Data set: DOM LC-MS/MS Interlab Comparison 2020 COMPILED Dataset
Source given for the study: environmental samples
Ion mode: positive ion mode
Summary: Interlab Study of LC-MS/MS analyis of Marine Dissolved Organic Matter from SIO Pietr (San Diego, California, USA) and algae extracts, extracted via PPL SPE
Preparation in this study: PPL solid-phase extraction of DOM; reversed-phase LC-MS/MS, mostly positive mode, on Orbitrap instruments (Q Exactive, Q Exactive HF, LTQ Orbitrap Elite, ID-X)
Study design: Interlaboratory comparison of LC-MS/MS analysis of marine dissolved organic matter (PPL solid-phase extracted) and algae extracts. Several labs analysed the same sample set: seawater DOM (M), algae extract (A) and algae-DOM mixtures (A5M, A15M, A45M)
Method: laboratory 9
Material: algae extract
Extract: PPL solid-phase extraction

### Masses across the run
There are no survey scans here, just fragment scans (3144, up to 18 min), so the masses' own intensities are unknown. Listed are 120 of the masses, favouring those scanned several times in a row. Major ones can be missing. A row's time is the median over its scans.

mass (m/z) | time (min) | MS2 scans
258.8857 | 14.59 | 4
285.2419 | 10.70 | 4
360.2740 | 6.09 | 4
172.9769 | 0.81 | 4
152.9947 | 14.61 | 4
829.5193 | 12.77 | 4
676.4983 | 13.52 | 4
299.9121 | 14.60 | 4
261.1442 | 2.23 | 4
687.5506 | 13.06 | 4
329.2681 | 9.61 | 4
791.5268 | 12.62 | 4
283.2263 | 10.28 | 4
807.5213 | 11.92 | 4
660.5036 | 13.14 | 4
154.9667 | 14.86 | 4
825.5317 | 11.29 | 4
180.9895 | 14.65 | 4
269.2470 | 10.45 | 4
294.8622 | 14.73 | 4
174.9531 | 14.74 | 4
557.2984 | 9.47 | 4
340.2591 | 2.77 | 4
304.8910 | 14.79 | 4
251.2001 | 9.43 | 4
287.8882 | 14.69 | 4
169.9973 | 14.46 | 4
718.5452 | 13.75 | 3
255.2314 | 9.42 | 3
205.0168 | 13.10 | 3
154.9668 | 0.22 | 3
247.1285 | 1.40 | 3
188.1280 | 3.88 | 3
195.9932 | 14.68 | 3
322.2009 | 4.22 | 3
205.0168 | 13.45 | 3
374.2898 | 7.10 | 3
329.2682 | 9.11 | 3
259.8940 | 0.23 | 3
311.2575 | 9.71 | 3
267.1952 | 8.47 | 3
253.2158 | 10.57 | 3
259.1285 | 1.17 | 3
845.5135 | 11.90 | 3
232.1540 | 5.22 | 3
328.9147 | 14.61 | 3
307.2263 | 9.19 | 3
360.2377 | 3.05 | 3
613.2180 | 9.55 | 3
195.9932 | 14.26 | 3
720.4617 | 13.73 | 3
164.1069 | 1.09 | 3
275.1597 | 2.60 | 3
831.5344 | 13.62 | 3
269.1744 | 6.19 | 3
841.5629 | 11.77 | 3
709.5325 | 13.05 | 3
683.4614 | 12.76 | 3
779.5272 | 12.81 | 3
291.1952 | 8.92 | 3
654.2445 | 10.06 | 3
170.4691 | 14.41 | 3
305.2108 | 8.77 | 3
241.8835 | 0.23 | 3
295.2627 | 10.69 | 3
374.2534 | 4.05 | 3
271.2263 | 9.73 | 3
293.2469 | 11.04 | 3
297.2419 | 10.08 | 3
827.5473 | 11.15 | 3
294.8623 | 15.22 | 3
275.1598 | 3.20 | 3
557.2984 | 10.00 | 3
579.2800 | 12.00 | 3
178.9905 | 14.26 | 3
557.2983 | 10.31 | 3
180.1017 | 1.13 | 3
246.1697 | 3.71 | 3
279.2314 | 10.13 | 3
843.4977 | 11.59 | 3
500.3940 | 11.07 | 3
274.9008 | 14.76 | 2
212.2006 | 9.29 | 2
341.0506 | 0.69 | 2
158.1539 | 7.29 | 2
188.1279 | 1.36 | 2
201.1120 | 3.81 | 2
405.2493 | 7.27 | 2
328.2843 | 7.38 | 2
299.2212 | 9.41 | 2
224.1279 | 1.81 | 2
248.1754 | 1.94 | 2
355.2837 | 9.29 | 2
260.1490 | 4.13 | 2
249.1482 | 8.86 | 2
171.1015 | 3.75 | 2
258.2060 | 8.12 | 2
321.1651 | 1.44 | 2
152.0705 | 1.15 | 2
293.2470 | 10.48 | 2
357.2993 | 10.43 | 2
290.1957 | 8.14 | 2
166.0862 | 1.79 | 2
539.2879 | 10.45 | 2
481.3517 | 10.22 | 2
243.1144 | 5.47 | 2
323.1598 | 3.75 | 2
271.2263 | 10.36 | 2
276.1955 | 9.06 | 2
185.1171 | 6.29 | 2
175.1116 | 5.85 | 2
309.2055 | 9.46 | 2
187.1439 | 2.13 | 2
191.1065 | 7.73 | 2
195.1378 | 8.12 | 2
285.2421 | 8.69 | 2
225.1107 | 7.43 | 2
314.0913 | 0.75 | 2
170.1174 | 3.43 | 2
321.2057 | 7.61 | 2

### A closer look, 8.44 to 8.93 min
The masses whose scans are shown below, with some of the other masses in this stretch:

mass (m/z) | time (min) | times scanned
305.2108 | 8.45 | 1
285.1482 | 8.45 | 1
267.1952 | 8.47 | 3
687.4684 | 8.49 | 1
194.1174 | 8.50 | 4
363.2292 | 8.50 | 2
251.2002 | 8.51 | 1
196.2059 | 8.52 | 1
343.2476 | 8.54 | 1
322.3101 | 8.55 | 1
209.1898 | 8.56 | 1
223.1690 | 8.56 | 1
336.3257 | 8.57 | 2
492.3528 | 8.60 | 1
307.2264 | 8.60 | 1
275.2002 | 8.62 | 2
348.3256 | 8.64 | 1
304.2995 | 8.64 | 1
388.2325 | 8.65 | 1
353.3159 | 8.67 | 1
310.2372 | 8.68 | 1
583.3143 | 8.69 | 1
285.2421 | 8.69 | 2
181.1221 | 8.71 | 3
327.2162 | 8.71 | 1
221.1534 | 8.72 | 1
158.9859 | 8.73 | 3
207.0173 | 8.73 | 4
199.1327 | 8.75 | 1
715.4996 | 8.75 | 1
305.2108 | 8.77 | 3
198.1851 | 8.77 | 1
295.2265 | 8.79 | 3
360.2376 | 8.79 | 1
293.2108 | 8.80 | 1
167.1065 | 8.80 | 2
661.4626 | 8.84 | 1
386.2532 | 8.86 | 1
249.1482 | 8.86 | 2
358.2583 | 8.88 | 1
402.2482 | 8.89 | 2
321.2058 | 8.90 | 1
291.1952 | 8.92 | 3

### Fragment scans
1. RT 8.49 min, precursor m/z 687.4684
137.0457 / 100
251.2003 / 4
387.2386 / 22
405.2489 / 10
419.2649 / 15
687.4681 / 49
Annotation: Small ions: 137.0457 C5H5N4O+. Ranked ion formulas (unconfirmed): C38H63N4O7+ 0.15.

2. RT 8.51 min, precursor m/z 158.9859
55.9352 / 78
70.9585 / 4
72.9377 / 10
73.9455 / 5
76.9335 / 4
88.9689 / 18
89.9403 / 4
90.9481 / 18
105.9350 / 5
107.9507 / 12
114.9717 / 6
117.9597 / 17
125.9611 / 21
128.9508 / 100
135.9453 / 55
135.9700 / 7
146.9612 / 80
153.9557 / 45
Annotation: Likely inorganic or metal-containing ion. Confidence 0.80.

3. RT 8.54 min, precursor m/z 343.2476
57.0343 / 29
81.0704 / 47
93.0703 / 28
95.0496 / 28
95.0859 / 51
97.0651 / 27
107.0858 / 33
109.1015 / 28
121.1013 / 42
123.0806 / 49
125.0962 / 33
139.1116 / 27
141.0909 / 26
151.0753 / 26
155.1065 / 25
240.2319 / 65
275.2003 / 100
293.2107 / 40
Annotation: Ion formula probably C19H35O5+. Confidence 0.89.
Peak assignments: 57.0343 C3H5O+; 81.0704 C6H9+; 93.0703 C7H9+; 95.0496 C6H7O+; 95.0859 C7H11+; 97.0651 C6H9O+; 107.0858 C8H11+; 109.1015 C8H13+; 121.1013 C9H13+; 123.0806 C8H11O+; 125.0962 C8H13O+; 139.1116 C9H15O+; 141.0909 C8H13O2+; 151.0753 C9H11O2+; 155.1065 C9H15O2+; 275.2003 C18H27O2+; 293.2107 C18H29O3+

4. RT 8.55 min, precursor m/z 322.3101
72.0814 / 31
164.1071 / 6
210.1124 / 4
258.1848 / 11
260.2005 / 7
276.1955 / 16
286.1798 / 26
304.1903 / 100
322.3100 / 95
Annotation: Ion formula probably C21H40NO+. A better scan would help confirm this.

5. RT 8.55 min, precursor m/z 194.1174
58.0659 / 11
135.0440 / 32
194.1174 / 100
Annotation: Ion C11H16NO2+, likely [M]+ of C11H16NO2; structure open. Confidence 0.88.
Structure candidates for C11H16NO2 [M]+, most likely first: (4-carboxyphenyl)methyl-trimethylazanium, C[N+](C)(C)Cc1ccc(C(=O)O)cc1, p=0.53; (3-carboxyphenyl)methyl-trimethylazanium, C[N+](C)(C)Cc1cccc(C(=O)O)c1, p=0.06; not listed, p=0.41
Peak assignments: 58.0659 C3H8N+; 135.0440 C8H7O2+ (loss of C3H9N); 194.1174 precursor

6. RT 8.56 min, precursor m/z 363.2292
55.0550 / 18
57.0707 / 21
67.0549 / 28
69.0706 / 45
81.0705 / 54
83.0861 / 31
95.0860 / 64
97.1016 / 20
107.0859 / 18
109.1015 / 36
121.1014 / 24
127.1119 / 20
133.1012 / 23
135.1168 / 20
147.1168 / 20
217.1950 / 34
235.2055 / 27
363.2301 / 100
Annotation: Small ions: 147.1168 C11H15+, 135.1168 C10H15+, 133.1012 C10H13+, 127.1119 C8H15O+, 121.1014 C9H13+, 109.1015 C8H13+, 107.0859 C8H11+, 97.1016 C7H13+, 95.0860 C7H11+, 83.0861 C6H11+, 81.0705 C6H9+.

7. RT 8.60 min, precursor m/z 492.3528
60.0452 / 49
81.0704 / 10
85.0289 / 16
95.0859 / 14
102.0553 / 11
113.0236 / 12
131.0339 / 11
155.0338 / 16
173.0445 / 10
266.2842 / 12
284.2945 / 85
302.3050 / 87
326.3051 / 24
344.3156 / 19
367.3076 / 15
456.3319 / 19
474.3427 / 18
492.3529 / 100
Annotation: Ion C25H50NO8+, likely [M+H]+ of C25H49NO8; structure open. Confidence 0.84.
Peak assignments: 60.0452 C2H6NO+; 81.0704 C6H9+; 85.0289 C4H5O2+; 95.0859 C7H11+; 102.0553 C4H8NO2+; 113.0236 C5H5O3+; 131.0339 C5H7O4+; 155.0338 C7H7O4+; 173.0445 C7H9O5+; 266.2842 C18H36N+; 284.2945 C18H38NO+; 302.3050 C18H40NO2+; 326.3051 C20H40NO2+; 344.3156 C20H42NO3+; 456.3319 C25H46NO6+ (loss of 2 H2O); 474.3427 C25H48NO7+ (loss of H2O); 492.3529 precursor

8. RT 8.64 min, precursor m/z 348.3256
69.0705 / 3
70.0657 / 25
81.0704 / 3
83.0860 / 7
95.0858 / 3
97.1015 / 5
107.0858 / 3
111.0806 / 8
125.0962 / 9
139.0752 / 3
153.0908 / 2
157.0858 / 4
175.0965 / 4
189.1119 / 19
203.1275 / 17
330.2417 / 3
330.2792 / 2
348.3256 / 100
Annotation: Ion formula probably C23H42NO+. Confidence 0.77.
Peak assignments: 69.0705 C5H9+; 70.0657 C4H8N+; 81.0704 C6H9+; 83.0860 C6H11+; 95.0858 C7H11+; 97.1015 C7H13+; 107.0858 C8H11+; 111.0806 C7H11O+; 125.0962 C8H13O+; 348.3256 precursor

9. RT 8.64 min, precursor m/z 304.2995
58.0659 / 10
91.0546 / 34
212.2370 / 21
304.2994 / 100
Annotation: [M]+ of C21H38N: Benzododecinium, CCCCCCCCCCCC[N+](C)(C)Cc1ccccc1, or an isomer much like it. Confidence 0.96. Class: Benzene and substituted derivatives.
Structure candidates for C21H38N [M]+, most likely first: Benzododecinium, CCCCCCCCCCCC[N+](C)(C)Cc1ccccc1, p=0.48; not listed, p=0.52
Peak assignments: 58.0659 C3H8N+; 91.0546 C7H7+; 212.2370 C14H30N+ (loss of C7H8); 304.2994 precursor

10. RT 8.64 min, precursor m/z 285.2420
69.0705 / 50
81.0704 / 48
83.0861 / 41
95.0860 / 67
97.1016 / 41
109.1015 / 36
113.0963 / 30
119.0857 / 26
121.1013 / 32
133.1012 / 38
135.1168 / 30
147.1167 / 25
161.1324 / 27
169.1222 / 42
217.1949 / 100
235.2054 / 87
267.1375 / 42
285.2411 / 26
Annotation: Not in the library, but it fragments like Methyl 12-hydroxyoctadecanoate (CCCCCCC(O)CCCCCCCCCCC(=O)OC) offset by -30.0470 = -C2H6. 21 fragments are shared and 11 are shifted. Ion C17H33O3+, neutral C17H32O3. The scaffold is a hypothesis.
Peak assignments: 69.0705 C5H9+; 81.0704 C6H9+; 83.0861 C6H11+; 95.0860 C7H11+; 97.1016 C7H13+; 109.1015 C8H13+; 119.0857 C9H11+; 121.1013 C9H13+; 133.1012 C10H13+; 135.1168 C10H15+; 147.1167 C11H15+; 217.1949 C16H25+; 235.2054 C16H27O+; 285.2411 precursor

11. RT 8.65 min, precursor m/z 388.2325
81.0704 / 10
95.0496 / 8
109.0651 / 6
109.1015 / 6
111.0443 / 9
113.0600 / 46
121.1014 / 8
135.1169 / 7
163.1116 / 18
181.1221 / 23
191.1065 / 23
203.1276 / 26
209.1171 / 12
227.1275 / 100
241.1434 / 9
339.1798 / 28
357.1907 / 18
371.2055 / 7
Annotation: Ion C19H34NO7+, likely [M+NH4]+ of C19H30O7; structure open. Confidence 0.98.
Peak assignments: 81.0704 C6H9+; 95.0496 C6H7O+; 109.0651 C7H9O+; 109.1015 C8H13+; 111.0443 C6H7O2+; 113.0600 C6H9O2+; 121.1014 C9H13+; 135.1169 C10H15+; 163.1116 C11H15O+; 181.1221 C11H17O2+; 191.1065 C12H15O2+; 203.1276 C10H19O4+; 209.1171 C12H17O3+; 227.1275 C12H19O4+; 241.1434 C13H21O4+; 339.1798 C18H27O6+; 357.1907 C18H29O7+ (loss of CH5N)

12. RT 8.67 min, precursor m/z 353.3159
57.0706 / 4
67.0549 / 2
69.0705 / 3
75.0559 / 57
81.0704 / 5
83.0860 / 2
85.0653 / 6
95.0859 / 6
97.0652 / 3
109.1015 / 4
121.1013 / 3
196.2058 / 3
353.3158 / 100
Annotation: Ion formula C21H41N2O2+; adduct and structure open. Confidence 0.90.
Peak assignments: 57.0706 C4H9+; 67.0549 C5H7+; 69.0705 C5H9+; 75.0559 C2H7N2O+; 81.0704 C6H9+; 83.0860 C6H11+; 85.0653 C5H9O+; 95.0859 C7H11+; 97.0652 C6H9O+; 109.1015 C8H13+; 121.1013 C9H13+; 196.2058 C13H26N+; 353.3158 precursor

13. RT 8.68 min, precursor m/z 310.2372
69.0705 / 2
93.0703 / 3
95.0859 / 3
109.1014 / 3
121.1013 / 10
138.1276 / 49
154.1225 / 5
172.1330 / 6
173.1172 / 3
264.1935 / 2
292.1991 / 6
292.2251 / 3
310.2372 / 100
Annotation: Ion formula C18H32NO3+; adduct and structure open. Confidence 0.99.
Peak assignments: 69.0705 C5H9+; 93.0703 C7H9+; 95.0859 C7H11+; 109.1014 C8H13+; 121.1013 C9H13+; 138.1276 C9H16N+; 154.1225 C9H16NO+; 172.1330 C9H18NO2+; 173.1172 C9H17O3+; 310.2372 precursor

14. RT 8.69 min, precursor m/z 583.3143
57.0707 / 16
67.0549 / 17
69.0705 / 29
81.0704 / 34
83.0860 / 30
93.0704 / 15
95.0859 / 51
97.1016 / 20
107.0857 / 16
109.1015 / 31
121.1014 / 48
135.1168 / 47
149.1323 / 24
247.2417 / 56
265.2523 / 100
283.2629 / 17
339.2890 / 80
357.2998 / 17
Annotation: Tentatively the lipid SQMG 18:1 (C27H50O11S, [M+H]+). Confidence 0.56.
Peak assignments: 57.0707 C4H9+; 67.0549 C5H7+; 69.0705 C5H9+; 81.0704 C6H9+; 83.0860 C6H11+; 93.0704 C7H9+; 95.0859 C7H11+; 97.1016 C7H13+; 107.0857 C8H11+; 109.1015 C8H13+; 121.1014 C9H13+; 135.1168 C10H15+; 149.1323 C11H17+; 247.2417 C18H31+; 265.2523 C18H33O+; 283.2629 C18H35O2+; 339.2890 C21H39O3+; 357.2998 C21H41O4+

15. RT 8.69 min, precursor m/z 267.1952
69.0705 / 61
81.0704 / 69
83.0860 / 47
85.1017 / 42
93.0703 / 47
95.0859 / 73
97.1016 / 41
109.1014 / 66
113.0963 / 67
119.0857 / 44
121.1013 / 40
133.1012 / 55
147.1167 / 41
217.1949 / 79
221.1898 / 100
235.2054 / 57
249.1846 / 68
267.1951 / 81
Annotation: Ion formula C16H27O3+; adduct and structure open. Confidence 0.98.
Peak assignments: 69.0705 C5H9+; 81.0704 C6H9+; 83.0860 C6H11+; 85.1017 C6H13+; 93.0703 C7H9+; 95.0859 C7H11+; 97.1016 C7H13+; 109.1014 C8H13+; 113.0963 C7H13O+; 119.0857 C9H11+; 121.1013 C9H13+; 133.1012 C10H13+; 147.1167 C11H15+; 221.1898 C15H25O+ (loss of CH2O2); 249.1846 C16H25O2+ (loss of H2O); 267.1951 precursor

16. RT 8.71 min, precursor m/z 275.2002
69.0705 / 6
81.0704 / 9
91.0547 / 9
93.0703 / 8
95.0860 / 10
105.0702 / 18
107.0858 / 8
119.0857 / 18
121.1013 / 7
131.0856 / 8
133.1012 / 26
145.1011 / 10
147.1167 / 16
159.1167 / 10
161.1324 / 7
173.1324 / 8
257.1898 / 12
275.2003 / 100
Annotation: Ion formula C18H27O2+; adduct and structure open. Confidence 1.00. Class: Fatty Acyls.
Peak assignments: 69.0705 C5H9+; 81.0704 C6H9+; 91.0547 C7H7+; 93.0703 C7H9+; 95.0860 C7H11+; 105.0702 C8H9+; 107.0858 C8H11+; 119.0857 C9H11+; 121.1013 C9H13+; 131.0856 C10H11+; 133.1012 C10H13+; 145.1011 C11H13+; 147.1167 C11H15+; 159.1167 C12H15+; 161.1324 C12H17+; 173.1324 C13H17+; 257.1898 C18H25O+ (loss of H2O); 275.2003 precursor

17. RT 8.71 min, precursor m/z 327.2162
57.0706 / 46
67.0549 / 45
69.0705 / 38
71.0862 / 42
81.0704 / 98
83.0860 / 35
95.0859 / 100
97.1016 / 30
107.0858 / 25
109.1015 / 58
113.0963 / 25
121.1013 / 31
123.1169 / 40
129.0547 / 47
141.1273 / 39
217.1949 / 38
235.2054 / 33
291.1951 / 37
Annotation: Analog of Nephrosteranic acid (CCCCCCCCCCCC1OC(=O)C(C)C1C(=O)O); mass difference +27.9949, +CO. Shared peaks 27, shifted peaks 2. Likely C18H30O5, observed as [M+H]+. The formula is firmer than the structure.
Peak assignments: 57.0706 C4H9+; 67.0549 C5H7+; 69.0705 C5H9+; 71.0862 C5H11+; 81.0704 C6H9+; 83.0860 C6H11+; 95.0859 C7H11+; 97.1016 C7H13+; 107.0858 C8H11+; 109.1015 C8H13+; 121.1013 C9H13+; 123.1169 C9H15+; 217.1949 C16H25+; 235.2054 C16H27O+ (loss of C2H4O4); 291.1951 C18H27O3+ (loss of 2 H2O)

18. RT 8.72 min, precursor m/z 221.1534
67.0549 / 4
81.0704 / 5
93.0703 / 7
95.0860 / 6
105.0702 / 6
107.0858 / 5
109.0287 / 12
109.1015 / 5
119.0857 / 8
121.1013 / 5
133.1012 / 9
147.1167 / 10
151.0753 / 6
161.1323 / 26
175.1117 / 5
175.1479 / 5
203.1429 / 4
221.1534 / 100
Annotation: Ion formula C14H21O2+; adduct and structure open. Confidence 1.00.
Peak assignments: 67.0549 C5H7+; 81.0704 C6H9+; 93.0703 C7H9+; 95.0860 C7H11+; 105.0702 C8H9+; 107.0858 C8H11+; 109.0287 C6H5O2+; 109.1015 C8H13+; 119.0857 C9H11+; 121.1013 C9H13+; 133.1012 C10H13+ (loss of C4H8O2); 147.1167 C11H15+ (loss of C3H6O2); 151.0753 C9H11O2+ (loss of C5H10); 161.1323 C12H17+ (loss of C2H4O2); 175.1117 C12H15O+ (loss of C2H6O); 175.1479 C13H19+ (loss of CH2O2); 203.1429 C14H19O+ (loss of H2O); 221.1534 precursor

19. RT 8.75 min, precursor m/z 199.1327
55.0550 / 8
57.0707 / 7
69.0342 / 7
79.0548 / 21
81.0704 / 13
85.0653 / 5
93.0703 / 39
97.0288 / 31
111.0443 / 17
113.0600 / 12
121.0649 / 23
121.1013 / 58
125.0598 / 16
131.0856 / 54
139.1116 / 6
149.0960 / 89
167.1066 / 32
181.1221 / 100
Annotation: Ion formula C11H19O3+; adduct and structure open. Confidence 1.00.
Peak assignments: 55.0550 C4H7+; 57.0707 C4H9+; 69.0342 C4H5O+; 79.0548 C6H7+; 81.0704 C6H9+; 85.0653 C5H9O+; 93.0703 C7H9+; 97.0288 C5H5O2+; 111.0443 C6H7O2+ (loss of C5H12O); 113.0600 C6H9O2+ (loss of C5H10O); 121.0649 C8H9O+; 121.1013 C9H13+ (loss of C2H6O3); 125.0598 C7H9O2+ (loss of C4H10O); 131.0856 C10H11+; 139.1116 C9H15O+ (loss of C2H4O2); 149.0960 C10H13O+; 167.1066 C10H15O2+ (loss of CH4O); 181.1221 C11H17O2+ (loss of H2O)

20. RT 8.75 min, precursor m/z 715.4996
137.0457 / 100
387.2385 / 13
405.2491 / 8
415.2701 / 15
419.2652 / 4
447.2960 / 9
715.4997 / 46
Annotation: Small ions: 137.0457 C5H5N4O+. Ranked ion formulas (unconfirmed): C40H67N4O7+ 0.08.

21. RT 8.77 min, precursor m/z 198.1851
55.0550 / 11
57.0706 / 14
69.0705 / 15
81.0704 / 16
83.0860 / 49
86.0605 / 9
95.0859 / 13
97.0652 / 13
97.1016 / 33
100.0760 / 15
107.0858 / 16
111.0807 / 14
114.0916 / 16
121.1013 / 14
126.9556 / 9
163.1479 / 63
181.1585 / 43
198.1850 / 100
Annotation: Ion formula C12H24NO+; adduct and structure open. Confidence 1.00.
Peak assignments: 55.0550 C4H7+; 57.0706 C4H9+; 69.0705 C5H9+; 81.0704 C6H9+; 83.0860 C6H11+; 86.0605 C4H8NO+; 95.0859 C7H11+; 97.0652 C6H9O+; 97.1016 C7H13+; 100.0760 C5H10NO+ (loss of C7H14); 107.0858 C8H11+; 111.0807 C7H11O+ (loss of C5H13N); 114.0916 C6H12NO+ (loss of C6H12); 121.1013 C9H13+; 163.1479 C12H19+ (loss of H2O + NH3); 181.1585 C12H21O+ (loss of NH3); 198.1850 precursor

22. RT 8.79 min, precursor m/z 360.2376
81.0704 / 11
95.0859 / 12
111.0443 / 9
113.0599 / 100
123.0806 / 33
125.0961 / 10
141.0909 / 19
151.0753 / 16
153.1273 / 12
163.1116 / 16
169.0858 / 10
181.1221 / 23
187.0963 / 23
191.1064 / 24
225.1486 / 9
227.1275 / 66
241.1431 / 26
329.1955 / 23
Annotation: Ion formula probably C18H34NO6+. Confidence 0.79.
Peak assignments: 81.0704 C6H9+; 95.0859 C7H11+; 111.0443 C6H7O2+; 113.0599 C6H9O2+; 123.0806 C8H11O+; 125.0961 C8H13O+; 141.0909 C8H13O2+; 151.0753 C9H11O2+; 153.1273 C10H17O+; 163.1116 C11H15O+; 169.0858 C9H13O3+; 181.1221 C11H17O2+; 187.0963 C9H15O4+; 191.1064 C12H15O2+; 225.1486 C13H21O3+; 227.1275 C12H19O4+; 241.1431 C13H21O4+; 329.1955 C17H29O6+ (loss of CH5N)

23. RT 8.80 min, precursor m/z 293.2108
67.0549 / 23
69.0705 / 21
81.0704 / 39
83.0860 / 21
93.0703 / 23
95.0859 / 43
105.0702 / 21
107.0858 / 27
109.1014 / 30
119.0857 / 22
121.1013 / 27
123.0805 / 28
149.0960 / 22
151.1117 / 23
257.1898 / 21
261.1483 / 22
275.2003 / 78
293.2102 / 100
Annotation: Ion formula C18H29O3+; adduct and structure open. Confidence 1.00. Class: Fatty Acyls.
Peak assignments: 67.0549 C5H7+; 69.0705 C5H9+; 81.0704 C6H9+; 83.0860 C6H11+; 93.0703 C7H9+; 95.0859 C7H11+; 105.0702 C8H9+; 107.0858 C8H11+; 109.1014 C8H13+; 119.0857 C9H11+; 121.1013 C9H13+; 123.0805 C8H11O+; 149.0960 C10H13O+; 151.1117 C10H15O+; 257.1898 C18H25O+ (loss of 2 H2O); 275.2003 C18H27O2+ (loss of H2O); 293.2102 precursor

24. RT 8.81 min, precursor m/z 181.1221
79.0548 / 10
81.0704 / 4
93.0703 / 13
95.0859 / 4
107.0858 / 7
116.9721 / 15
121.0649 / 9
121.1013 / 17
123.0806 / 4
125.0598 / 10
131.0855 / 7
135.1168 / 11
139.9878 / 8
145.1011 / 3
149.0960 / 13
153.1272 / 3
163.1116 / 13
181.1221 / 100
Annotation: Ion formula C11H17O2+; adduct and structure open. Confidence 0.99.
Peak assignments: 79.0548 C6H7+; 81.0704 C6H9+; 93.0703 C7H9+ (loss of C4H8O2); 95.0859 C7H11+ (loss of C4H6O2); 107.0858 C8H11+ (loss of C3H6O2); 121.0649 C8H9O+ (loss of C3H8O); 121.1013 C9H13+ (loss of C2H4O2); 123.0806 C8H11O+ (loss of C3H6O); 125.0598 C7H9O2+ (loss of C4H8); 131.0855 C10H11+; 135.1168 C10H15+ (loss of CH2O2); 145.1011 C11H13+ (loss of 2 H2O); 149.0960 C10H13O+ (loss of CH4O); 153.1272 C10H17O+ (loss of CO); 163.1116 C11H15O+ (loss of H2O); 181.1221 precursor

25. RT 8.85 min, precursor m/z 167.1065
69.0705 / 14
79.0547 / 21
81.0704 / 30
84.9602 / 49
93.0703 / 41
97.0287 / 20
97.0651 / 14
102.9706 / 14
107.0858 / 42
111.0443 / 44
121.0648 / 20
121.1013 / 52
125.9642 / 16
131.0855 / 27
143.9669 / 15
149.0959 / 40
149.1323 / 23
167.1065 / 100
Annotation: Ion formula C10H15O2+; adduct and structure open. Confidence 1.00.
Peak assignments: 69.0705 C5H9+ (loss of C5H6O2); 79.0547 C6H7+ (loss of C4H8O2); 81.0704 C6H9+ (loss of C4H6O2); 93.0703 C7H9+ (loss of C3H6O2); 97.0287 C5H5O2+ (loss of C5H10); 97.0651 C6H9O+ (loss of C4H6O); 107.0858 C8H11+ (loss of C2H4O2); 111.0443 C6H7O2+ (loss of C4H8); 121.0648 C8H9O+ (loss of C2H6O); 121.1013 C9H13+ (loss of CH2O2); 131.0855 C10H11+ (loss of 2 H2O); 149.0959 C10H13O+ (loss of H2O); 167.1065 precursor

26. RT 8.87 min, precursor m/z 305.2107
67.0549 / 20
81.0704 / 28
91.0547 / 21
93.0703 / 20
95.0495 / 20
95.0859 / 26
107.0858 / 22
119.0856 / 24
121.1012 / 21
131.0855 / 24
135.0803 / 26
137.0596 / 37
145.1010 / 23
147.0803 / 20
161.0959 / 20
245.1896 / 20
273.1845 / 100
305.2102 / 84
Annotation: Ion formula C19H29O3+; adduct and structure open. Confidence 1.00.
Peak assignments: 67.0549 C5H7+; 81.0704 C6H9+; 91.0547 C7H7+; 93.0703 C7H9+; 95.0495 C6H7O+; 95.0859 C7H11+; 107.0858 C8H11+; 119.0856 C9H11+; 121.1012 C9H13+; 131.0855 C10H11+; 135.0803 C9H11O+; 137.0596 C8H9O2+; 145.1010 C11H13+; 147.0803 C10H11O+; 161.0959 C11H13O+; 245.1896 C17H25O+ (loss of C2H4O2); 273.1845 C18H25O2+ (loss of CH4O); 305.2102 precursor

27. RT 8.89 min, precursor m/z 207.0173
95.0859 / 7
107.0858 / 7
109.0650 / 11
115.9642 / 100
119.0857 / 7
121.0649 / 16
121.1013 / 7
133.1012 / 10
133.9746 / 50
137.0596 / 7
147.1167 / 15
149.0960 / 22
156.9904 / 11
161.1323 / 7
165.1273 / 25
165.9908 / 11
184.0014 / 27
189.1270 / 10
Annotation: Likely inorganic or metal-containing ion. A better scan would help confirm this. Confidence 0.78.

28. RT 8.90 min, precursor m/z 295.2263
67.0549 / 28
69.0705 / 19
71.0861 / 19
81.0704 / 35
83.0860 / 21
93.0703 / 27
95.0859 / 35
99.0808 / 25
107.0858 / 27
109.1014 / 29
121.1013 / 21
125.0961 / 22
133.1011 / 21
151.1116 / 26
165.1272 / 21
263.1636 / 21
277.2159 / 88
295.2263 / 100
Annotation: Ion formula C18H31O3+; adduct and structure open. Confidence 1.00.
Peak assignments: 67.0549 C5H7+; 69.0705 C5H9+; 71.0861 C5H11+; 81.0704 C6H9+; 83.0860 C6H11+; 93.0703 C7H9+; 95.0859 C7H11+; 99.0808 C6H11O+; 107.0858 C8H11+; 109.1014 C8H13+; 121.1013 C9H13+; 125.0961 C8H13O+; 133.1011 C10H13+; 151.1116 C10H15O+; 165.1272 C11H17O+; 277.2159 C18H29O2+ (loss of H2O); 295.2263 precursor

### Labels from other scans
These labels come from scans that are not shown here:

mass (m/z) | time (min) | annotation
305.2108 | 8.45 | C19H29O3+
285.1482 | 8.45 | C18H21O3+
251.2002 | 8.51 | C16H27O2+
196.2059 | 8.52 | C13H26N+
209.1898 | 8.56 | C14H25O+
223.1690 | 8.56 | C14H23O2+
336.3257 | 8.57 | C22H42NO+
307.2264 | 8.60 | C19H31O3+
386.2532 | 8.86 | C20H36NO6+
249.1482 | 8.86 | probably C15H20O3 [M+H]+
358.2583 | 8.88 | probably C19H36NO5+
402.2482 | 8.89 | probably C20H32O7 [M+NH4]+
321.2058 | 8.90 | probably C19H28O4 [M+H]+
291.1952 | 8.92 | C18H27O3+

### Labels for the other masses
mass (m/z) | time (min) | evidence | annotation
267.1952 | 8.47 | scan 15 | C16H27O3+
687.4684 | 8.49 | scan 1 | no label
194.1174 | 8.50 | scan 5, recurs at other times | probably C11H16NO2 [M]+ (perhaps background, or a peak's tail)
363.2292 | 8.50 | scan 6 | no label
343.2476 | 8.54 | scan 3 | tentatively C19H35O5+
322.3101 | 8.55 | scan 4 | tentatively C21H40NO+
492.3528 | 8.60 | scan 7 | probably C25H49NO8 [M+H]+
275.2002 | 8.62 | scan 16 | C18H27O2+
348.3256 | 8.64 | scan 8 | tentatively C23H42NO+
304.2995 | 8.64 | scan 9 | Benzododecinium or an isomer, C21H38N [M]+, usually a lab contaminant
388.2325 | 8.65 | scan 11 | probably C19H30O7 [M+NH4]+
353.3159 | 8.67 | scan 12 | C21H41N2O2+
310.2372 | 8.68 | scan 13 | C18H32NO3+
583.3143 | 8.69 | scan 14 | tentatively SQMG 18:1, C27H50O11S [M+H]+
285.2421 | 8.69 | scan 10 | C17H33O3+
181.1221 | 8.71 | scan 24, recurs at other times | C11H17O2+ (perhaps background, or a peak's tail)
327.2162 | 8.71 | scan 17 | probably C18H30O5 [M+H]+
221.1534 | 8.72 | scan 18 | C14H21O2+
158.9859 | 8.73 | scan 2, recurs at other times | probably an inorganic or metal-containing ion (perhaps background, or a peak's tail)
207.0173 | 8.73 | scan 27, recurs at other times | probably an inorganic or metal-containing ion (perhaps background, or a peak's tail)
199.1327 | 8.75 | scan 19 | C11H19O3+
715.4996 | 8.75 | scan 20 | no label
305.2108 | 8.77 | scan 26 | C19H29O3+
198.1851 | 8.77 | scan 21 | C12H24NO+
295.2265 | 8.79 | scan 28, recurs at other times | C18H31O3+ (perhaps background, or a peak's tail)
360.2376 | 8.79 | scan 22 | tentatively C18H34NO6+
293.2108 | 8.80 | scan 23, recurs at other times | C18H29O3+ (perhaps background, or a peak's tail)
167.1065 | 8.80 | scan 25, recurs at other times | C10H15O2+ (perhaps background, or a peak's tail)
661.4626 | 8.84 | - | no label